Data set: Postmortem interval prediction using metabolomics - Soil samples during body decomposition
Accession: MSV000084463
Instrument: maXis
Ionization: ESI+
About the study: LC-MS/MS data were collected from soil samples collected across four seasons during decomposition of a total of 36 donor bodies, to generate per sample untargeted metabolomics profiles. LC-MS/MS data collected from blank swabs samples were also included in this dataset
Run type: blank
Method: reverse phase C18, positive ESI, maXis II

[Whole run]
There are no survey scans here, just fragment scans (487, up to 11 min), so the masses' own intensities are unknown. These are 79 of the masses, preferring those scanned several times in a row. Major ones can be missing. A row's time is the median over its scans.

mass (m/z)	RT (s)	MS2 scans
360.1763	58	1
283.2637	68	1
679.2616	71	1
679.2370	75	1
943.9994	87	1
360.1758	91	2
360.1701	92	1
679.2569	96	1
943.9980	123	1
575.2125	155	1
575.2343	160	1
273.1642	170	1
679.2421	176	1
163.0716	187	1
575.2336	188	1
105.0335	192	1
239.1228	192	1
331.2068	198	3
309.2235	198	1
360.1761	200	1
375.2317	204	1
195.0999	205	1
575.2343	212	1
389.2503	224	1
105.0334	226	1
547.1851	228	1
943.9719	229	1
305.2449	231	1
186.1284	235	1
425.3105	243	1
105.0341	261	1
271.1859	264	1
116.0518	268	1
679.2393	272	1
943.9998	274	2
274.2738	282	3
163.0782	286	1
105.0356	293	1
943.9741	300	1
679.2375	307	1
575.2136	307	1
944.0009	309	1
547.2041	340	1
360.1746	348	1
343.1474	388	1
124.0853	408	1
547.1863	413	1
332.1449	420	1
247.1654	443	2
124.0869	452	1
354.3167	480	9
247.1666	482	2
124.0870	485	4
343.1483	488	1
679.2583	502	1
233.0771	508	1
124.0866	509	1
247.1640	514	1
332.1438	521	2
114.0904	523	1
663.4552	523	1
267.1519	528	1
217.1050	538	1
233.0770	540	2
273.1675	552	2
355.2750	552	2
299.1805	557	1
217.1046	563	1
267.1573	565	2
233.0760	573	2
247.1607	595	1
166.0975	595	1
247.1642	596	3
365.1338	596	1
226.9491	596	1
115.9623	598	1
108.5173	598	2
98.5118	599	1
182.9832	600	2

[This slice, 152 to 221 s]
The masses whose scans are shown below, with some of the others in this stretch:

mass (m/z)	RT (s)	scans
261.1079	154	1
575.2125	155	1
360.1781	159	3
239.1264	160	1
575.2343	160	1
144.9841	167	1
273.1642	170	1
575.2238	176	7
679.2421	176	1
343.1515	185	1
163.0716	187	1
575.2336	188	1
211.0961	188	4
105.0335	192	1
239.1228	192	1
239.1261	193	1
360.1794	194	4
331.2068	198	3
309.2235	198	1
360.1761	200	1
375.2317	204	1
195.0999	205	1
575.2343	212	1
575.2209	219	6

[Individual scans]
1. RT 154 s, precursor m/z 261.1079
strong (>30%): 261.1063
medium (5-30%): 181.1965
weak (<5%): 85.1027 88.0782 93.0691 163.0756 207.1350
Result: C13H18NaO4+; most likely C13H18O4 as [M+Na]+. No structure assigned. Another ion of the same compound would help confirm this.
Peak formulas, by exact mass:
- 85.1027: C6H13+
- 163.0756: C10H11O2+

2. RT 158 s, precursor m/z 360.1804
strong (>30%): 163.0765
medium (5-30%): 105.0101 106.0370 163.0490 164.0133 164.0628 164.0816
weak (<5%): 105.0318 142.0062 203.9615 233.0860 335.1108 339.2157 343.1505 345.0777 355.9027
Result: [M+NH4]+ of C20H22O5; a weak lead is Di(propylene glycol) dibenzoate, CC(COCC(C)OC(=O)c1ccccc1)OC(=O)c1ccccc1 or something close to it. This scan alone may not settle the call.
Candidates for C20H22O5 [M+NH4]+, with the chance of each:
- Di(propylene glycol) dibenzoate, CC(COCC(C)OC(=O)c1ccccc1)OC(=O)c1ccccc1 (26%)
- 2-(2-benzoyloxypropoxy)propyl benzoate, CC(COC(=O)c1ccccc1)OCC(C)OC(=O)c1ccccc1 (9%)
- 2-(1-benzoyloxypropan-2-yloxy)propyl benzoate, CC(COC(=O)c1ccccc1)OC(C)COC(=O)c1ccccc1 (8%)
- 3-(3-benzoyloxypropoxy)propyl benzoate, O=C(OCCCOCCCOC(=O)c1ccccc1)c1ccccc1 (6%)
- something else (51%)
Peak formulas, by exact mass:
- 105.0318: C7H5O+
- 163.0765: C10H11O2+

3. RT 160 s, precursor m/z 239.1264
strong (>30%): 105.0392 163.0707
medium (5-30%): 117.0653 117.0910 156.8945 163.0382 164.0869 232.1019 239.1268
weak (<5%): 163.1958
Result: Best ion formula, uncertain: C13H19O4+. This scan alone may not settle the call. Much of the strong signal is not assigned to this ion.

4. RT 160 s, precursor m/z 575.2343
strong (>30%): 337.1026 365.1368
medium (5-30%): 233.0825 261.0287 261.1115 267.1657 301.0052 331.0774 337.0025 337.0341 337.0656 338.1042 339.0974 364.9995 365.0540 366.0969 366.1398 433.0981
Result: Candidate ion formulas, none certain: C28H39N4O5S2+ 0.27.

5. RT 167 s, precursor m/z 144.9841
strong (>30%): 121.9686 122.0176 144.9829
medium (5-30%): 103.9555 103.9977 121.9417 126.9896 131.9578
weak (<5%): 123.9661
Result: Best ion formula, uncertain: C5H2N2NaS+. This scan alone may not settle the call. Much of the strong signal is not assigned to this ion.

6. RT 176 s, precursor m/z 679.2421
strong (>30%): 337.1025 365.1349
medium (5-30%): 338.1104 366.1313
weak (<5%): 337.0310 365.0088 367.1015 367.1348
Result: Candidate ion formulas, none certain: C29H43O18+ 0.41.

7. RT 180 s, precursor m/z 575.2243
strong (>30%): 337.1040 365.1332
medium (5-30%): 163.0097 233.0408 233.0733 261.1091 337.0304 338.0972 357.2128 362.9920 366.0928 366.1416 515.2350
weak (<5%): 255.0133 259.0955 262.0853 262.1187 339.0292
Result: C31H36NaO9+; most likely C31H36O9 as [M+Na]+. No structure assigned. This scan alone may not settle the call.
Peak formulas, by exact mass:
- 365.1332: C20H22NaO5+

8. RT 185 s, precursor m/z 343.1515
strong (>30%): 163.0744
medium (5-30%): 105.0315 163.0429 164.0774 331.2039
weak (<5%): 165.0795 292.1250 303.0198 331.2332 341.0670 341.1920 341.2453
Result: [M+H]+ of C20H22O5; a weak lead is Di(propylene glycol) dibenzoate, CC(COCC(C)OC(=O)c1ccccc1)OC(=O)c1ccccc1 or something close to it. This scan alone may not settle the call.
Candidates for C20H22O5 [M+H]+, with the chance of each:
- Di(propylene glycol) dibenzoate, CC(COCC(C)OC(=O)c1ccccc1)OC(=O)c1ccccc1 (47%)
- 2-(2-benzoyloxypropoxy)propyl benzoate, CC(COC(=O)c1ccccc1)OCC(C)OC(=O)c1ccccc1 (7%)
- 3-(3-benzoyloxypropoxy)propyl benzoate, O=C(OCCCOCCCOC(=O)c1ccccc1)c1ccccc1 (5%)
- something else (41%)
Peak formulas, by exact mass:
- 163.0744: C10H11O2+

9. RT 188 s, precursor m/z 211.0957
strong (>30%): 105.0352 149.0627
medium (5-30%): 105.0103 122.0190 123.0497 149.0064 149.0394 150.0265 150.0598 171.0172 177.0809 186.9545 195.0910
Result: Best ion formula, uncertain: C11H15O4+. Much of the strong signal is not assigned to this ion.

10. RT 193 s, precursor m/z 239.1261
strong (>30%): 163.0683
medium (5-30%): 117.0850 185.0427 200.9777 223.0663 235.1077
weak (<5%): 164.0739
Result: Best ion formula, uncertain: C13H19O4+. This scan alone may not settle the call. Much of the strong signal is not assigned to this ion.

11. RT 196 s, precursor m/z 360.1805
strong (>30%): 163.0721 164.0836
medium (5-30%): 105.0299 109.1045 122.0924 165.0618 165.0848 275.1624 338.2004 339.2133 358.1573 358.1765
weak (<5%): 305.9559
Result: Best ion formula, uncertain: C20H26NO5+. This scan alone may not settle the call. Much of the strong signal is not assigned to this ion.

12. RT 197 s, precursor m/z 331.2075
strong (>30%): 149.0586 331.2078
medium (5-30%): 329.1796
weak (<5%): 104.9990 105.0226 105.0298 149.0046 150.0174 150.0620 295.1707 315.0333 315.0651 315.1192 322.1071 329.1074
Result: Ion formula C15H32NaO6+; adduct and structure open. Another ion of the same compound would help confirm this.

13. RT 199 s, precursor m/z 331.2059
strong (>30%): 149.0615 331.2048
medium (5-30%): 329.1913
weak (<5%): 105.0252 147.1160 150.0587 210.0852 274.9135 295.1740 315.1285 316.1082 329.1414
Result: Best ion formula, uncertain: C15H32NaO6+. Another ion of the same compound would help confirm this.

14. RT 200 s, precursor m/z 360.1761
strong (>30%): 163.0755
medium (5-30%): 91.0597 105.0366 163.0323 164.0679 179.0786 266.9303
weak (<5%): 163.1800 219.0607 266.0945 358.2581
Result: Likely Di(propylene glycol) dibenzoate, CC(COCC(C)OC(=O)c1ccccc1)OC(=O)c1ccccc1 or a close isomer (C20H22O5, [M+NH4]+). This scan alone may not settle the call.
Candidates for C20H22O5 [M+NH4]+, with the chance of each:
- Di(propylene glycol) dibenzoate, CC(COCC(C)OC(=O)c1ccccc1)OC(=O)c1ccccc1 (46%)
- 2-(2-benzoyloxypropoxy)propyl benzoate, CC(COC(=O)c1ccccc1)OCC(C)OC(=O)c1ccccc1 (19%)
- 2-(1-benzoyloxypropan-2-yloxy)propyl benzoate, CC(COC(=O)c1ccccc1)OC(C)COC(=O)c1ccccc1 (9%)
- 3-(3-benzoyloxypropoxy)propyl benzoate, O=C(OCCCOCCCOC(=O)c1ccccc1)c1ccccc1 (8%)
- something else (18%)
Peak formulas, by exact mass:
- 163.0755: C10H11O2+

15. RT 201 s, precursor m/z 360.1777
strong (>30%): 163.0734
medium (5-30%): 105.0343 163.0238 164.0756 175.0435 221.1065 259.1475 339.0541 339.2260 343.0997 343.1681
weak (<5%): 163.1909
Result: [M+NH4]+ of C20H22O5; a weak lead is Di(propylene glycol) dibenzoate, CC(COCC(C)OC(=O)c1ccccc1)OC(=O)c1ccccc1 or something close to it.
Candidates for C20H22O5 [M+NH4]+, with the chance of each:
- Di(propylene glycol) dibenzoate, CC(COCC(C)OC(=O)c1ccccc1)OC(=O)c1ccccc1 (12%)
- 3-(3-benzoyloxypropoxy)propyl benzoate, O=C(OCCCOCCCOC(=O)c1ccccc1)c1ccccc1 (10%)
- 2-(2-benzoyloxypropoxy)propyl benzoate, CC(COC(=O)c1ccccc1)OCC(C)OC(=O)c1ccccc1 (8%)
- 2-(1-benzoyloxypropan-2-yloxy)propyl benzoate, CC(COC(=O)c1ccccc1)OC(C)COC(=O)c1ccccc1 (7%)
- something else (63%)
Peak formulas, by exact mass:
- 105.0343: C7H5O+
- 163.0734: C10H11O2+

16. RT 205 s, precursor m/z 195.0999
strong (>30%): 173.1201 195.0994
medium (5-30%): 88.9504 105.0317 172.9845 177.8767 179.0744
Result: Best ion formula, uncertain: C11H15O3+. This scan alone may not settle the call.

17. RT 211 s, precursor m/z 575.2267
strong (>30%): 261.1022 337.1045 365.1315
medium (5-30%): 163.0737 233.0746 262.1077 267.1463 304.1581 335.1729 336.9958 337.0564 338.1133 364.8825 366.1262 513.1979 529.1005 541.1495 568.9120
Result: C31H36NaO9+; most likely C31H36O9 as [M+Na]+. No structure assigned. This scan alone may not settle the call.
Peak formulas, by exact mass:
- 267.1463: C11H23O7+
- 365.1315: C20H22NaO5+

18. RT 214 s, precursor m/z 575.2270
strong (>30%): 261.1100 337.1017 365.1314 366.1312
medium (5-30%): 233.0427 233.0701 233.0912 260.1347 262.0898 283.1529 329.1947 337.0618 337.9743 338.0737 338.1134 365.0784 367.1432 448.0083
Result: C31H36NaO9+; most likely C31H36O9 as [M+Na]+. No structure assigned. This scan alone may not settle the call.
Peak formulas, by exact mass:
- 233.0912: C15H14NaO+
- 337.1017: C18H18NaO5+

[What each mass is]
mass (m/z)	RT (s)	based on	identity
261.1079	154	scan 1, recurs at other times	probably C13H18O4 [M+Na]+ (perhaps background, or a peak's tail)
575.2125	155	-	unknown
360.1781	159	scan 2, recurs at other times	tentatively Di(propylene glycol) dibenzoate or an isomer, C20H22O5 [M+NH4]+, usually a lab contaminant (perhaps background, or a peak's tail)
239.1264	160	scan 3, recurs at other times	tentatively C13H19O4+ (the spectrum may be mixed) (perhaps background, or a peak's tail)
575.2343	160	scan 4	unknown
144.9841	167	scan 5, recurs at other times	tentatively C5H2N2NaS+ (the spectrum may be mixed) (perhaps background, or a peak's tail)
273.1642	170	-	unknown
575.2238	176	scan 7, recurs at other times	probably C31H36O9 [M+Na]+ (perhaps background, or a peak's tail)
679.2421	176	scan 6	unknown
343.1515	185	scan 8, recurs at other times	tentatively Di(propylene glycol) dibenzoate or an isomer, C20H22O5 [M+H]+, usually a lab contaminant (perhaps background, or a peak's tail)
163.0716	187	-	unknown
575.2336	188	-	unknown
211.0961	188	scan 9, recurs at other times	tentatively C11H15O4+ (the spectrum may be mixed) (perhaps background, or a peak's tail)
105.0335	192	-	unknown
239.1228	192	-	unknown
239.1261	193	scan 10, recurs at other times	tentatively C13H19O4+ (the spectrum may be mixed) (perhaps background, or a peak's tail)
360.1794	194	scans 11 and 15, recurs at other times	tentatively Di(propylene glycol) dibenzoate or an isomer, C20H22O5 [M+NH4]+, usually a lab contaminant (perhaps background, or a peak's tail)
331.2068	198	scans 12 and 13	probably C15H32NaO6+
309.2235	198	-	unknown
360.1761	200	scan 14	likely Di(propylene glycol) dibenzoate or an isomer, C20H22O5 [M+NH4]+, usually a lab contaminant
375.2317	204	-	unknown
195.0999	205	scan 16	tentatively C11H15O3+
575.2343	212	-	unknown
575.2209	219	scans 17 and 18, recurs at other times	probably C31H36O9 [M+Na]+ (perhaps background, or a peak's tail)